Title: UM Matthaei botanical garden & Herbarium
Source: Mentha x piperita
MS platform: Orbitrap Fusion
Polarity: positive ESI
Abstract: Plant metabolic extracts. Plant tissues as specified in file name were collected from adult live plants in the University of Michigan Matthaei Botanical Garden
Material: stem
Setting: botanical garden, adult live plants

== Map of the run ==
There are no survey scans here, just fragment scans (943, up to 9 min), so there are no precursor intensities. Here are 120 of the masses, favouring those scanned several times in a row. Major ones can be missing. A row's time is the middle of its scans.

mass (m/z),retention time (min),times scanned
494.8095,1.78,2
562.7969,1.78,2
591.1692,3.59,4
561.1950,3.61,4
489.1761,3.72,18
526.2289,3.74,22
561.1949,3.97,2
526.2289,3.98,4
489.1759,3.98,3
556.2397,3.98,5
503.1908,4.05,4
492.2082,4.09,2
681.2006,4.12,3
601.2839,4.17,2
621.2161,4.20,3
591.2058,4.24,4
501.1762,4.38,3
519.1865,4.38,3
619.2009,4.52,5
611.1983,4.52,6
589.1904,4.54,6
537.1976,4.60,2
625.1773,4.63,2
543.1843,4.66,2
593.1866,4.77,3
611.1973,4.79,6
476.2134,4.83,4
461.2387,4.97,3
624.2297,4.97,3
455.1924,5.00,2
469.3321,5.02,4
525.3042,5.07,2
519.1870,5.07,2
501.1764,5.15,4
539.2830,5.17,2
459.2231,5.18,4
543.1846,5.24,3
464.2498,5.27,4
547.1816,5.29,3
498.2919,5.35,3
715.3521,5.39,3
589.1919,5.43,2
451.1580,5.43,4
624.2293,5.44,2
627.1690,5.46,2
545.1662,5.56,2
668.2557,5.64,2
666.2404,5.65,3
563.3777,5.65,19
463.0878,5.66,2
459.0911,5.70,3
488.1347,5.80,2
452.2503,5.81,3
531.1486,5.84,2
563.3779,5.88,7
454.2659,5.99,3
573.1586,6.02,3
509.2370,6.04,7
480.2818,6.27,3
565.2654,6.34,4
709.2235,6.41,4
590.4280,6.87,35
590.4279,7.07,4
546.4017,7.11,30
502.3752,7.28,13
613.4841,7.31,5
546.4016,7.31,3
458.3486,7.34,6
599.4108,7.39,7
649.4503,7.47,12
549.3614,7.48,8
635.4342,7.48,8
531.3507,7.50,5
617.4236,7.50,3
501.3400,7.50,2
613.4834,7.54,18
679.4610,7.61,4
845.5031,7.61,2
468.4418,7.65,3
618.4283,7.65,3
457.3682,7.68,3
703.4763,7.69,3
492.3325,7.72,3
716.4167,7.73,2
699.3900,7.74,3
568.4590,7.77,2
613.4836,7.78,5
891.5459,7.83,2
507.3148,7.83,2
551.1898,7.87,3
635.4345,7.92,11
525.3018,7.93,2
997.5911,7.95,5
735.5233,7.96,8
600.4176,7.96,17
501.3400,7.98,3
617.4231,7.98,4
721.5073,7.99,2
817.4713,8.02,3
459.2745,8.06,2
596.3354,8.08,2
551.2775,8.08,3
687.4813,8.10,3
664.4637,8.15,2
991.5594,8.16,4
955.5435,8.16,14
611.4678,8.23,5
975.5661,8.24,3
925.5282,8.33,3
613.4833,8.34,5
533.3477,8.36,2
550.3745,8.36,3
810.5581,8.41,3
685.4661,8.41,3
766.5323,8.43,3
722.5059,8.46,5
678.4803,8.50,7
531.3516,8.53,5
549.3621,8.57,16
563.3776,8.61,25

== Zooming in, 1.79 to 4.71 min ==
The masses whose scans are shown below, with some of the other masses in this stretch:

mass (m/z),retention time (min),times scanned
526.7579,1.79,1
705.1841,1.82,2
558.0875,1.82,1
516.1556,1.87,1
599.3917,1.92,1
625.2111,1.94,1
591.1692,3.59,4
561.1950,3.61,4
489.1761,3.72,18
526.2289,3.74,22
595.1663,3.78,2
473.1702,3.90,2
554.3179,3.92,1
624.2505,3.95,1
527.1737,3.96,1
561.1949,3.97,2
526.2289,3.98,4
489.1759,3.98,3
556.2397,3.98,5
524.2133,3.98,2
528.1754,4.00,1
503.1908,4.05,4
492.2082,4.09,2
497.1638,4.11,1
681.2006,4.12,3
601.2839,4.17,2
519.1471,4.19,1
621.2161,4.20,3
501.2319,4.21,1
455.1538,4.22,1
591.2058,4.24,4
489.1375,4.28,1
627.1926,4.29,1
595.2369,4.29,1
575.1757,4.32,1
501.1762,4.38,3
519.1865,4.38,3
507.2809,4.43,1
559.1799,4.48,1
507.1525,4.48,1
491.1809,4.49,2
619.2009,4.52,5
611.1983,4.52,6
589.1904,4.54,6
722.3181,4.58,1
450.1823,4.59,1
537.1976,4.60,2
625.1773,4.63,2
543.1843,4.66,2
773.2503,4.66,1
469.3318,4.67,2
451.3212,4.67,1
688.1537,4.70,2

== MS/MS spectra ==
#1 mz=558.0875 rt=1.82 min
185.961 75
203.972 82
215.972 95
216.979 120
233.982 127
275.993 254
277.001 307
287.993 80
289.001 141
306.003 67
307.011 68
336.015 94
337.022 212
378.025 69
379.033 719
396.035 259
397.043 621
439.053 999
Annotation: Neutral losses: C6H10O5 to 396.035, C12H20O10 to 233.982.

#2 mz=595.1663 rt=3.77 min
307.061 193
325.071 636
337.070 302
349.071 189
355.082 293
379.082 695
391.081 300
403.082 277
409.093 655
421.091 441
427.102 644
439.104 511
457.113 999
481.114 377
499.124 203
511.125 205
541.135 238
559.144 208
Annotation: [M+H]+, C27H30O15, O=c1cc(-c2ccc(O)cc2)oc2c(C3OC(CO)C(O)C(O)C3O)c(O)c(C3OC(CO)C(O)C(O)C3O)c(O)c12, Vicenin 2 [level 2]. Compound class: Phenylpropanoids and polyketides / Flavonoids.
Peak assignments: m/z 559.144 C27H27O13+ (2 H2O lost); m/z 541.135 C27H25O12+ (3 H2O lost); m/z 511.125 C26H23O11+; m/z 499.124 C25H23O11+; m/z 481.114 C25H21O10+; m/z 457.113 C23H21O10+; m/z 427.102 C22H19O9+; m/z 355.082 C19H15O7+; m/z 325.071 C18H13O6+; m/z 307.061 C18H11O5+

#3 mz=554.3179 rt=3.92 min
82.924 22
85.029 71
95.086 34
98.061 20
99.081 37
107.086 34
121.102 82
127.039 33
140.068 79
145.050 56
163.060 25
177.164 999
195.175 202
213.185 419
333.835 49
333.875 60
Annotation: Likely formula C25H44O12 ([M+NH4]+, ion C25H48NO12+). Estimated probability 0.99.
Peak assignments: m/z 213.185 C13H25O2+; m/z 195.175 C13H23O+; m/z 177.164 C13H21+; m/z 145.050 C6H9O4+; m/z 121.102 C9H13+; m/z 85.029 C4H5O2+

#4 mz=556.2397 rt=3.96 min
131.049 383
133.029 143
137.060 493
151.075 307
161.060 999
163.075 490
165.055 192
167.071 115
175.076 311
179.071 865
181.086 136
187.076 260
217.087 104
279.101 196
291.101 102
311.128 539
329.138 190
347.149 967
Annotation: Tentatively COc1cc(C(OC2OC(CO)C(O)C(O)C2O)C(CO)Oc2ccc(C=CCO)cc2OC)ccc1O or a related isomer (C26H34O12, [M+NH4]+). Estimated probability 0.52.
Peak assignments: m/z 347.149 C19H23O6+; m/z 329.138 C19H21O5+; m/z 291.101 C19H15O3+; m/z 279.101 C18H15O3+; m/z 217.087 C13H13O3+; m/z 187.076 C12H11O2+; m/z 181.086 C10H13O3+; m/z 179.071 C10H11O3+; m/z 175.076 C11H11O2+; m/z 167.071 C9H11O3+; m/z 165.055 C9H9O3+; m/z 163.075 C10H11O2+; m/z 161.060 C10H9O2+; m/z 151.075 C9H11O2+; m/z 137.060 C8H9O2+; m/z 133.029 C8H5O2+; m/z 131.049 C9H7O+

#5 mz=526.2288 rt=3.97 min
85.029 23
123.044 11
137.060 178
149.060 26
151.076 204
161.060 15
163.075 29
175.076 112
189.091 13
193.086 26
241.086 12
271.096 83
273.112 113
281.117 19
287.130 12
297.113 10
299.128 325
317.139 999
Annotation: Tentatively 4,7'-Epoxy-3'-methoxy-4',5,9,9'-lignanetetrol 9'-glucoside, COc1cc(C2Oc3c(O)cc(CCCO)cc3C2COC2OC(CO)C(O)C(O)C2O)ccc1O or a related isomer (C25H32O11, [M+NH4]+). Estimated probability 0.52. Likely class: 2-arylbenzofuran flavonoids.
Peak assignments: m/z 317.139 C18H21O5+; m/z 299.128 C18H19O4+; m/z 273.112 C16H17O4+; m/z 271.096 C16H15O4+; m/z 175.076 C11H11O2+; m/z 151.076 C9H11O2+; m/z 137.060 C8H9O2+
Candidates for C25H32O11 [M+NH4]+, with the chance of each: 4,7'-Epoxy-3'-methoxy-4',5,9,9'-lignanetetrol 9'-glucoside, COc1cc(C2Oc3c(O)cc(CCCO)cc3C2COC2OC(CO)C(O)C(O)C2O)ccc1O 28%; Massonianoside D, COc1cc(C2Oc3c(O)cc(CCCO)cc3C2CO)ccc1OC1OC(CO)C(O)C(O)C1O 4%; something else 68%

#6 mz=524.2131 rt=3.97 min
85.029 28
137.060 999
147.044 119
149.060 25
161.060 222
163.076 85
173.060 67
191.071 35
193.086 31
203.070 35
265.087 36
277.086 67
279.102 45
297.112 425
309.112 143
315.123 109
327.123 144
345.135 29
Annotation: Likely formula C25H30O11 ([M+NH4]+, ion C25H34NO11+). Estimated probability 0.99.
Peak assignments: m/z 327.123 C19H19O5+; m/z 315.123 C18H19O5+; m/z 297.112 C18H17O4+; m/z 279.102 C18H15O3+; m/z 277.086 C18H13O3+; m/z 173.060 C11H9O2+; m/z 163.076 C10H11O2+; m/z 161.060 C10H9O2+; m/z 147.044 C9H7O2+; m/z 137.060 C8H9O2+
Candidates for C25H30O11 [M+NH4]+, with the chance of each: COc1cc(C2Oc3c(OC4OC(CO)C(O)C(O)C4O)cc(C=CCO)cc3C2CO)ccc1O 6%; COc1cc(C2Oc3cc(C=CCO)ccc3OC2CO)ccc1OC1OC(CO)C(O)C(O)C1O (in silico) 4%; something else 90%

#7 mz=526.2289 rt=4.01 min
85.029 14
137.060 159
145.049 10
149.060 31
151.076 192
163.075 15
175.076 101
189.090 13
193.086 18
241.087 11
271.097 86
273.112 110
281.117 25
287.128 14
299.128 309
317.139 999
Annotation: Tentatively 4,7'-Epoxy-3'-methoxy-4',5,9,9'-lignanetetrol 9'-glucoside, COc1cc(C2Oc3c(O)cc(CCCO)cc3C2COC2OC(CO)C(O)C(O)C2O)ccc1O or a related isomer (C25H32O11, [M+NH4]+). Estimated probability 0.52. Likely class: 2-arylbenzofuran flavonoids.
Peak assignments: m/z 317.139 C18H21O5+; m/z 299.128 C18H19O4+; m/z 273.112 C16H17O4+; m/z 271.097 C16H15O4+; m/z 175.076 C11H11O2+; m/z 151.076 C9H11O2+; m/z 137.060 C8H9O2+
Candidates for C25H32O11 [M+NH4]+, with the chance of each: 4,7'-Epoxy-3'-methoxy-4',5,9,9'-lignanetetrol 9'-glucoside, COc1cc(C2Oc3c(O)cc(CCCO)cc3C2COC2OC(CO)C(O)C(O)C2O)ccc1O 28%; Massonianoside D, COc1cc(C2Oc3c(O)cc(CCCO)cc3C2CO)ccc1OC1OC(CO)C(O)C(O)C1O 4%; something else 68%

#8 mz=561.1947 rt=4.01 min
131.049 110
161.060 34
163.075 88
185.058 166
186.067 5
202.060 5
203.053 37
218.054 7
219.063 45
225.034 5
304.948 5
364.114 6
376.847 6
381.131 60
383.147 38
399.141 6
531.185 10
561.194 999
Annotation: Elutes with scan 4, and the two masses fit one molecule, C26H34O12, as [M+NH4]+ there and [M+Na]+ here. Without that clue: Tentatively COc1cc(C(O)C(CO)Oc2ccc(C=CCOC3OC(CO)C(O)C(O)C3O)cc2OC)ccc1O or a related isomer (C26H34O12, [M+Na]+). Estimated probability 0.51.
Peak assignments: m/z 561.194 precursor; m/z 531.185 C25H32NaO11+ (CH2O lost); m/z 383.147 C20H24NaO6+; m/z 381.131 C20H22NaO6+; m/z 219.063 C10H12NaO4+; m/z 203.053 C6H12NaO6+; m/z 185.058 C10H10NaO2+; m/z 163.075 C10H11O2+; m/z 161.060 C10H9O2+; m/z 131.049 C9H7O+
Candidates for C26H34O12 [M+Na]+, with the chance of each: COc1cc(C(O)C(CO)Oc2ccc(C=CCOC3OC(CO)C(O)C(O)C3O)cc2OC)ccc1O 14%; COc1cc(C(OC2OC(CO)C(O)C(O)C2O)C(CO)Oc2ccc(C=CCO)cc2OC)ccc1O 5%; something else 81%

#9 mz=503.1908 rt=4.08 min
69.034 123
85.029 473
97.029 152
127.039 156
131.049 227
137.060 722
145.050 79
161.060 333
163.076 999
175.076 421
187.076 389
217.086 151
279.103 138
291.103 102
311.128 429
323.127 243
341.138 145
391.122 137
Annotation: Ion formula C26H31O10+; adduct and structure open. Estimated probability 0.99.
Peak assignments: m/z 341.138 C20H21O5+; m/z 311.128 C19H19O4+; m/z 291.103 C19H15O3+; m/z 279.103 C18H15O3+; m/z 217.086 C13H13O3+; m/z 187.076 C12H11O2+; m/z 175.076 C11H11O2+; m/z 163.076 C10H11O2+; m/z 161.060 C10H9O2+; m/z 145.050 C6H9O4+; m/z 137.060 C8H9O2+; m/z 131.049 C9H7O+; m/z 127.039 C6H7O3+; m/z 97.029 C5H5O2+; m/z 85.029 C4H5O2+; m/z 69.034 C4H5O+

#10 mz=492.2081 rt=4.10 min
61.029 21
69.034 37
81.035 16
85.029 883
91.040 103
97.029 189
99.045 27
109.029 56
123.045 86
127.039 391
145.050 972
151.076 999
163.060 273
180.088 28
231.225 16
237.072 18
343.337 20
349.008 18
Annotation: Likely C=CCc1ccc(OC2OC(COC3OC(CO)C(O)C(O)C3O)C(O)C(O)C2O)c(O)c1 or a close isomer (C21H30O12, [M+NH4]+). Estimated probability 0.82. Likely class: Organooxygen compounds.
Peak assignments: m/z 163.060 C6H11O5+; m/z 151.076 C9H11O2+; m/z 145.050 C6H9O4+; m/z 127.039 C6H7O3+; m/z 123.045 C7H7O2+; m/z 109.029 C6H5O2+; m/z 97.029 C5H5O2+; m/z 91.040 C3H7O3+; m/z 85.029 C4H5O2+

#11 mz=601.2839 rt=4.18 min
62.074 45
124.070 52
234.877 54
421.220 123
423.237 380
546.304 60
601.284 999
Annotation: Likely formula C27H46O13 ([M+Na]+, ion C27H46NaO13+). A better scan would help confirm this. Estimated probability 0.91.
Peak assignments: m/z 601.284 precursor; m/z 423.237 C21H36NaO7+; m/z 421.220 C21H34NaO7+

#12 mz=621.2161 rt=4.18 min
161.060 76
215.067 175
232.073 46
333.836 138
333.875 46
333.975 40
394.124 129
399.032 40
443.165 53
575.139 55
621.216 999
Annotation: Ion formula C28H38NaO14+; adduct and structure open. A better scan would help confirm this.

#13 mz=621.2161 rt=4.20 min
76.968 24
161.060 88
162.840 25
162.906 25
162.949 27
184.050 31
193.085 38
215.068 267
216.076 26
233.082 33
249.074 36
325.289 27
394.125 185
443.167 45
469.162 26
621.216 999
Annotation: Tentatively COc1cc(C(O)C(CO)Oc2c(OC)cc(C=CCOC3OC(CO)C(O)C(O)C3O)cc2OC)cc(OC)c1O or a related isomer (C28H38O14, [M+Na]+). Estimated probability 0.61. Likely class: Lignan glycosides.
Peak assignments: m/z 621.216 precursor; m/z 443.167 C22H28NaO8+; m/z 394.125 C17H23NaO9+•; m/z 249.074 C11H14NaO5+; m/z 233.082 C13H13O4+; m/z 215.068 C11H12NaO3+; m/z 184.050 C10H9NaO2+•; m/z 161.060 C10H9O2+

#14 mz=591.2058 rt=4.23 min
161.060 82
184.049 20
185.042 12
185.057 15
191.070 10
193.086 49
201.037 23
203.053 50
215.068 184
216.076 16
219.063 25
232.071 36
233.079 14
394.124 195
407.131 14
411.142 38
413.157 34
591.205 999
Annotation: Tentatively COc1cc(C(O)C(CO)Oc2c(OC)cc(C=CCOC3OC(CO)C(O)C(O)C3O)cc2OC)ccc1O or a related isomer (C27H36O13, [M+Na]+). Estimated probability 0.52.
Peak assignments: m/z 591.205 precursor; m/z 413.157 C21H26NaO7+; m/z 411.142 C21H24NaO7+; m/z 394.124 C17H23NaO9+•; m/z 233.079 C11H14NaO4+; m/z 232.071 C11H13NaO4+•; m/z 219.063 C10H12NaO4+; m/z 215.068 C11H12NaO3+; m/z 203.053 C6H12NaO6+; m/z 201.037 C6H10NaO6+; m/z 193.086 C11H13O3+; m/z 191.070 C11H11O3+; m/z 185.057 C10H10NaO2+; m/z 185.042 C6H10NaO5+; m/z 184.049 C10H9NaO2+•; m/z 161.060 C10H9O2+
Candidates for C27H36O13 [M+Na]+, with the chance of each: COc1cc(C(O)C(CO)Oc2c(OC)cc(C=CCOC3OC(CO)C(O)C(O)C3O)cc2OC)ccc1O 32%; something else 68%

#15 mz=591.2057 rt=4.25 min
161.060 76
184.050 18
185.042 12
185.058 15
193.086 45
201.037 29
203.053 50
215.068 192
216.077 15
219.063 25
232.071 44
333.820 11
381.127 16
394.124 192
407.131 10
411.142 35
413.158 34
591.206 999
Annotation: Likely formula C27H36O13 ([M+Na]+, ion C27H36NaO13+). Estimated probability 0.97. Likely class: Lignan glycosides.
Peak assignments: m/z 591.206 precursor; m/z 413.158 C21H26NaO7+; m/z 411.142 C21H24NaO7+; m/z 407.131 C18H24NaO9+; m/z 394.124 C17H23NaO9+•; m/z 232.071 C11H13NaO4+•; m/z 219.063 C10H12NaO4+; m/z 215.068 C11H12NaO3+; m/z 203.053 C6H12NaO6+; m/z 201.037 C6H10NaO6+; m/z 193.086 C11H13O3+; m/z 185.058 C10H10NaO2+; m/z 185.042 C6H10NaO5+; m/z 161.060 C10H9O2+
Candidates for C27H36O13 [M+Na]+, with the chance of each: COc1cc(C(O)C(CO)Oc2c(OC)cc(C=CCOC3OC(CO)C(O)C(O)C3O)cc2OC)ccc1O 17%; something else 83%

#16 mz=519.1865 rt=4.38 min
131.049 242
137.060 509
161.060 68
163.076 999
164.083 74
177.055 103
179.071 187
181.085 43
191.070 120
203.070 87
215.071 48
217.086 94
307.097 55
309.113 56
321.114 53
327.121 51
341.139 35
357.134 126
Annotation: Ion formula C26H31O11+; adduct and structure open. Estimated probability 0.99.
Peak assignments: m/z 357.134 C20H21O6+; m/z 321.114 C20H17O4+; m/z 309.113 C19H17O4+; m/z 307.097 C19H15O4+; m/z 217.086 C13H13O3+; m/z 215.071 C13H11O3+; m/z 203.070 C12H11O3+; m/z 191.070 C11H11O3+; m/z 181.085 C10H13O3+; m/z 179.071 C10H11O3+; m/z 177.055 C10H9O3+; m/z 163.076 C10H11O2+; m/z 161.060 C10H9O2+; m/z 137.060 C8H9O2+; m/z 131.049 C9H7O+

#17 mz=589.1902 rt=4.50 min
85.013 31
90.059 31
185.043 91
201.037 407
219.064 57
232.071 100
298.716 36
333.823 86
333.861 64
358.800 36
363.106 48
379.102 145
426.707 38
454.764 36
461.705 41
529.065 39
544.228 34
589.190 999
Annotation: Best ion formula, uncertain: C27H34NaO13+. A better scan would help confirm this. Estimated probability 0.85.
Peak assignments: m/z 589.190 precursor; m/z 379.102 C18H19O9+; m/z 363.106 C16H20NaO8+; m/z 232.071 C11H13NaO4+•; m/z 219.064 C10H12NaO4+; m/z 201.037 C6H10NaO6+; m/z 185.043 C6H10NaO5+
Candidates for C27H34O13 [M+Na]+, with the chance of each: COC(=O)C1=COC(OC2OC(CO)C(O)C(O)C2O)C2C1CC(OC(=O)C=Cc1ccc(O)c(OC)c1)C2C 10%; something else 90%

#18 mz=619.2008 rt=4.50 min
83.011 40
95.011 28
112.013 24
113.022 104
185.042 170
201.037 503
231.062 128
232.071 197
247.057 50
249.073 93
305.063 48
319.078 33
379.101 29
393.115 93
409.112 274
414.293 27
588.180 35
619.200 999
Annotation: Likely formula C28H36O14 ([M+Na]+, ion C28H36NaO14+). Estimated probability 0.98.
Peak assignments: m/z 619.200 precursor; m/z 409.112 C17H22NaO10+; m/z 379.101 C16H20NaO9+; m/z 249.073 C11H14NaO5+; m/z 247.057 C11H12NaO5+; m/z 232.071 C11H13NaO4+•; m/z 201.037 C6H10NaO6+; m/z 185.042 C6H10NaO5+; m/z 113.022 C3H6NaO3+; m/z 95.011 C3H4NaO2+; m/z 83.011 C2H4NaO2+

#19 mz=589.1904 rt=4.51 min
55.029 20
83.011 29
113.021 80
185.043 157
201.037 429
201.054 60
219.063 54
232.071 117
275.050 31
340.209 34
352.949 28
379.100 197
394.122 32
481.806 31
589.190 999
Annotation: Likely formula C27H34O13 ([M+Na]+, ion C27H34NaO13+). Estimated probability 0.85.
Peak assignments: m/z 589.190 precursor; m/z 379.100 C16H20NaO9+; m/z 232.071 C11H13NaO4+•; m/z 219.063 C10H12NaO4+; m/z 201.037 C6H10NaO6+; m/z 185.043 C6H10NaO5+; m/z 113.021 C3H6NaO3+; m/z 83.011 C2H4NaO2+

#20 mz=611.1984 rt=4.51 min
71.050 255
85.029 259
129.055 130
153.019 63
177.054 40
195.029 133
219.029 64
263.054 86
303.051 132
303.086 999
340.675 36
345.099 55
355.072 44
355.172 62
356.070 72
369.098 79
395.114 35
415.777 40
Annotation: Likely Hesperidin, COc1ccc(C2CC(=O)c3c(O)cc(OC4OC(COC5OC(C)C(O)C(O)C5O)C(O)C(O)C4O)cc3O2)cc1O or a close isomer (C28H34O15, [M+H]+). Estimated probability 0.85. Likely class: Flavonoids.
Peak assignments: m/z 369.098 C20H17O7+; m/z 345.099 C18H17O7+; m/z 303.086 C16H15O6+; m/z 303.051 C15H11O7+; m/z 219.029 C11H7O5+; m/z 195.029 C9H7O5+; m/z 153.019 C7H5O4+; m/z 129.055 C6H9O3+; m/z 85.029 C4H5O2+; m/z 71.050 C4H7O+
Candidates for C28H34O15 [M+H]+, with the chance of each: Hesperidin, COc1ccc(C2CC(=O)c3c(O)cc(OC4OC(COC5OC(C)C(O)C(O)C5O)C(O)C(O)C4O)cc3O2)cc1O 49%; Neohesperidin, COc1ccc(C2CC(=O)c3c(O)cc(OC4OC(CO)C(O)C(O)C4OC4OC(C)C(O)C(O)C4O)cc3O2)cc1O 6%; something else 45%

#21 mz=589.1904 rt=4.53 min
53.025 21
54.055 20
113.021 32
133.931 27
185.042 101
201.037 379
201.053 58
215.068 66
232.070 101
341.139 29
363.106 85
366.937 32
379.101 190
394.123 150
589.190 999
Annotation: Best ion formula, uncertain: C27H34NaO13+. A better scan would help confirm this. Estimated probability 0.82.
Peak assignments: m/z 589.190 precursor; m/z 394.123 C17H23NaO9+•; m/z 379.101 C16H20NaO9+; m/z 363.106 C16H20NaO8+; m/z 341.139 C20H21O5+; m/z 232.070 C11H13NaO4+•; m/z 215.068 C11H12NaO3+; m/z 201.053 C10H10NaO3+; m/z 201.037 C6H10NaO6+; m/z 185.042 C6H10NaO5+; m/z 113.021 C3H6NaO3+

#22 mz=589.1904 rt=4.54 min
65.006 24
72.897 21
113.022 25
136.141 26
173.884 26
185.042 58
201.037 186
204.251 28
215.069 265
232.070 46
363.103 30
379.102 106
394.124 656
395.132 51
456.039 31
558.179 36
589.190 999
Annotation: Best ion formula, uncertain: C27H34NaO13+. A better scan would help confirm this. Estimated probability 0.86.
Peak assignments: m/z 589.190 precursor; m/z 395.132 C17H24NaO9+; m/z 394.124 C17H23NaO9+•; m/z 215.069 C11H12NaO3+; m/z 201.037 C6H10NaO6+; m/z 185.042 C6H10NaO5+

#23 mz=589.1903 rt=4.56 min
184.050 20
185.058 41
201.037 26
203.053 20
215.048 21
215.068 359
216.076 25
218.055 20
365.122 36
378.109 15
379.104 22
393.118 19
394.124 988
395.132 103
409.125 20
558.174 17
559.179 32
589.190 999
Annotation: Likely formula C27H34O13 ([M+Na]+, ion C27H34NaO13+). Estimated probability 0.99. Likely class: Organooxygen compounds.
Peak assignments: m/z 589.190 precursor; m/z 395.132 C17H24NaO9+; m/z 394.124 C17H23NaO9+•; m/z 215.068 C11H12NaO3+; m/z 185.058 C10H10NaO2+
Candidates for C27H34O13 [M+Na]+, with the chance of each: COc1cc(C(=O)C(CO)Oc2c(OC)cc(C=CCOC3OC(CO)C(O)C(O)C3O)cc2OC)ccc1O (in silico) 17%; something else 83%

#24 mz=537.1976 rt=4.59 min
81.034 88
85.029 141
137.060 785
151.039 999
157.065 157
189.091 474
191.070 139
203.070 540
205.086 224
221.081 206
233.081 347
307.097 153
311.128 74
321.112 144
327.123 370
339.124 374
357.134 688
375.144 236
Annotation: Ion formula C26H33O12+; adduct and structure open. Estimated probability 1.00. Likely class: Lignan glycosides.
Peak assignments: m/z 375.144 C20H23O7+; m/z 357.134 C20H21O6+; m/z 339.124 C20H19O5+; m/z 327.123 C19H19O5+; m/z 311.128 C19H19O4+; m/z 233.081 C13H13O4+; m/z 221.081 C12H13O4+; m/z 205.086 C12H13O3+; m/z 203.070 C12H11O3+; m/z 191.070 C11H11O3+; m/z 189.091 C12H13O2+; m/z 157.065 C11H9O+; m/z 151.039 C8H7O3+; m/z 137.060 C8H9O2+; m/z 85.029 C4H5O2+; m/z 81.034 C5H5O+

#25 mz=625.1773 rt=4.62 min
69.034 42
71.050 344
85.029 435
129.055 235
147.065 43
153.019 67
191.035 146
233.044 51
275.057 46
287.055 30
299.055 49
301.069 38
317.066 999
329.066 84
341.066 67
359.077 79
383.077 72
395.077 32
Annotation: Ion formula C28H33O16+; adduct and structure open. Estimated probability 1.00. Likely class: Flavonoids.
Peak assignments: m/z 383.077 C20H15O8+; m/z 359.077 C18H15O8+; m/z 341.066 C18H13O7+; m/z 329.066 C17H13O7+; m/z 317.066 C16H13O7+; m/z 299.055 C16H11O6+; m/z 233.044 C12H9O5+; m/z 191.035 C10H7O4+; m/z 153.019 C7H5O4+; m/z 147.065 C6H11O4+; m/z 129.055 C6H9O3+; m/z 85.029 C4H5O2+; m/z 71.050 C4H7O+; m/z 69.034 C4H5O+

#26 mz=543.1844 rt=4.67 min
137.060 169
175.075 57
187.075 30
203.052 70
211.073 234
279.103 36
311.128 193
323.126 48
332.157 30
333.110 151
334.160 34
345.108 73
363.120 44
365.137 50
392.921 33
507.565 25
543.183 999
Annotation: Tentatively COc1cc(C2Oc3c(OC)cc(C=CCOC4OC(CO)C(O)C(O)C4O)cc3C2CO)ccc1O or a related isomer (C26H32O11, [M+Na]+). Estimated probability 0.52. Likely class: 2-arylbenzofuran flavonoids.
Peak assignments: m/z 543.183 precursor; m/z 365.137 C20H22NaO5+; m/z 363.120 C20H20NaO5+; m/z 333.110 C19H18NaO4+; m/z 323.126 C18H20NaO4+; m/z 311.128 C19H19O4+; m/z 279.103 C18H15O3+; m/z 211.073 C12H12NaO2+; m/z 203.052 C6H12NaO6+; m/z 175.075 C11H11O2+; m/z 137.060 C8H9O2+
Candidates for C26H32O11 [M+Na]+, with the chance of each: COc1cc(C2Oc3c(OC)cc(C=CCOC4OC(CO)C(O)C(O)C4O)cc3C2CO)ccc1O 35%; Dehydrodiconiferyl alcohol 4-O-beta-D-glucopyranoside, COc1cc(C2Oc3c(OC)cc(C=CCO)cc3C2CO)ccc1OC1OC(CO)C(O)C(O)C1O 8%; something else 57%

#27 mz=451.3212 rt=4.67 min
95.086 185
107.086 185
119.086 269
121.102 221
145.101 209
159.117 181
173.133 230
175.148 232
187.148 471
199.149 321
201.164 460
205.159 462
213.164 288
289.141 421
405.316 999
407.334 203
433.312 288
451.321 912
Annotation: Ion formula C30H43O3+; adduct and structure open. Estimated probability 1.00. Likely class: Prenol lipids.
Peak assignments: m/z 451.321 precursor; m/z 433.312 C30H41O2+ (H2O lost); m/z 405.316 C29H41O+ (CH2O2 lost); m/z 213.164 C16H21+; m/z 205.159 C14H21O+; m/z 201.164 C15H21+; m/z 199.149 C15H19+; m/z 187.148 C14H19+; m/z 175.148 C13H19+; m/z 173.133 C13H17+; m/z 159.117 C12H15+; m/z 145.101 C11H13+; m/z 121.102 C9H13+; m/z 119.086 C9H11+; m/z 107.086 C8H11+; m/z 95.086 C7H11+

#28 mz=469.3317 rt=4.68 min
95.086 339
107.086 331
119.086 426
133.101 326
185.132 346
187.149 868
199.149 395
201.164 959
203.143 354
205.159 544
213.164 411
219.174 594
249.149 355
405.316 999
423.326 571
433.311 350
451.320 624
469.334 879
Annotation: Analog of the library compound (C=C(C)C1CCC2(C(=O)O)CCC3(C)C(CCC4C5(C)CCC(=O)C(C)(C)C5C(O)CC43C)C12); mass difference -2.0157, -H2. So [M+H]+ of C30H44O4. The formula is firmer than the structure.
Peak assignments: m/z 469.334 precursor; m/z 433.311 C30H41O2+ (2 H2O lost); m/z 405.316 C29H41O+ (CH2O2 + H2O lost); m/z 219.174 C15H23O+; m/z 213.164 C16H21+; m/z 205.159 C14H21O+; m/z 203.143 C14H19O+; m/z 201.164 C15H21+; m/z 199.149 C15H19+; m/z 187.149 C14H19+; m/z 185.132 C14H17+; m/z 133.101 C10H13+; m/z 119.086 C9H11+; m/z 107.086 C8H11+; m/z 95.086 C7H11+

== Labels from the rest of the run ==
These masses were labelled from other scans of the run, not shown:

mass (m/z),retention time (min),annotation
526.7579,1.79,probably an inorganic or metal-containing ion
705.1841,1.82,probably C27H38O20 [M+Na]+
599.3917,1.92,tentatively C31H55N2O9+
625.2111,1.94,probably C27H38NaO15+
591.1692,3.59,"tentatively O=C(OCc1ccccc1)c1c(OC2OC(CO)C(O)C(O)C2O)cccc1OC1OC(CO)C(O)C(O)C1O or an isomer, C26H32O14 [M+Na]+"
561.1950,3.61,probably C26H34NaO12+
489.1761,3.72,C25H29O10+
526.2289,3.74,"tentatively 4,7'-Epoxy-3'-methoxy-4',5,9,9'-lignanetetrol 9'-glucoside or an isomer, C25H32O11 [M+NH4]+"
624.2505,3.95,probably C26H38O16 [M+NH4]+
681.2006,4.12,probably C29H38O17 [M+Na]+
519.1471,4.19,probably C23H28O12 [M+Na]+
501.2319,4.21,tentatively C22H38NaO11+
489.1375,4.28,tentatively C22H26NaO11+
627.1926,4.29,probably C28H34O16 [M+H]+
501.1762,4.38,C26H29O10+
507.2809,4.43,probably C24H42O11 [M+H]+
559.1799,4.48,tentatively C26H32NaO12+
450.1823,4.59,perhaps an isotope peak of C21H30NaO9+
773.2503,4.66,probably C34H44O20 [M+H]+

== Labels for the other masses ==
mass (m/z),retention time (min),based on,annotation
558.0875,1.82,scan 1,no label
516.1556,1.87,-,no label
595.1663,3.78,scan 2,"putatively Vicenin 2, C27H30O15 [M+H]+"
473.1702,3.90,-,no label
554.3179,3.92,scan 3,probably C25H44O12 [M+NH4]+
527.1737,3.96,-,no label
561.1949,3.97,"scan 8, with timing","tentatively COc1cc(C(O)C(CO)Oc2ccc(C=CCOC3OC(CO)C(O)C(O)C3O)cc2OC)ccc1O or an isomer, C26H34O12 [M+Na]+, though it may just be [M+Na]+ of the molecule that gives 556.2397 (C26H34O12)"
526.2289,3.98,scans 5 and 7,"tentatively 4,7'-Epoxy-3'-methoxy-4',5,9,9'-lignanetetrol 9'-glucoside or an isomer, C25H32O11 [M+NH4]+"
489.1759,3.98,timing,probably [M+H-H2O]+ of the molecule that gives 524.2133 (C25H30O11)
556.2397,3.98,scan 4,"tentatively COc1cc(C(OC2OC(CO)C(O)C(O)C2O)C(CO)Oc2ccc(C=CCO)cc2OC)ccc1O or an isomer, C26H34O12 [M+NH4]+"
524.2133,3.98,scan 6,probably C25H30O11 [M+NH4]+
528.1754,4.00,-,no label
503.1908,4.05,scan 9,C26H31O10+
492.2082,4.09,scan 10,"likely C=CCc1ccc(OC2OC(COC3OC(CO)C(O)C(O)C3O)C(O)C(O)C2O)c(O)c1 or an isomer, C21H30O12 [M+NH4]+"
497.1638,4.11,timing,probably [M+Na]+ of the molecule that gives 492.2082 (C21H30O12)
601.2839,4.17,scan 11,probably C27H46O13 [M+Na]+
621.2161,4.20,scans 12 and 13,"tentatively COc1cc(C(O)C(CO)Oc2c(OC)cc(C=CCOC3OC(CO)C(O)C(O)C3O)cc2OC)cc(OC)c1O or an isomer, C28H38O14 [M+Na]+"
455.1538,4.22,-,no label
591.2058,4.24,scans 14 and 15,"tentatively COc1cc(C(O)C(CO)Oc2c(OC)cc(C=CCOC3OC(CO)C(O)C(O)C3O)cc2OC)ccc1O or an isomer, C27H36O13 [M+Na]+"
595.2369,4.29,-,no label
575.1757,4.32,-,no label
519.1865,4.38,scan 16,C26H31O11+
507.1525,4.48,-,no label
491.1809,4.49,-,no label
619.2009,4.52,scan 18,probably C28H36O14 [M+Na]+
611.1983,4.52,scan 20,"likely Hesperidin or an isomer, C28H34O15 [M+H]+"
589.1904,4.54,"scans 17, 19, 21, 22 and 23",probably C27H34O13 [M+Na]+
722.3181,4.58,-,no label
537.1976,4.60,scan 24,C26H33O12+
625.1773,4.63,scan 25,C28H33O16+
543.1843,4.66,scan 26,"tentatively COc1cc(C2Oc3c(OC)cc(C=CCOC4OC(CO)C(O)C(O)C4O)cc3C2CO)ccc1O or an isomer, C26H32O11 [M+Na]+"
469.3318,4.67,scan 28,probably C30H44O4 [M+H]+
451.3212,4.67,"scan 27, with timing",probably [M+H-H2O]+ of the molecule that gives 469.3318 (C30H44O4)
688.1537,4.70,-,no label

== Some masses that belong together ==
- At 3.98 min, 2 masses probably come from one molecule, C25H30O11: 524.2133 [M+NH4]+ and 489.1759 [M+H-H2O]+.
- At 4.09 min, 2 masses probably come from one molecule, likely C=CCc1ccc(OC2OC(COC3OC(CO)C(O)C(O)C3O)C(O)C(O)C2O)c(O)c1 or an isomer (C21H30O12): 492.2082 [M+NH4]+ and 497.1638 [M+Na]+.
- At 4.67 min, 2 masses probably come from one molecule, C30H44O4: 469.3318 [M+H]+ and 451.3212 [M+H-H2O]+.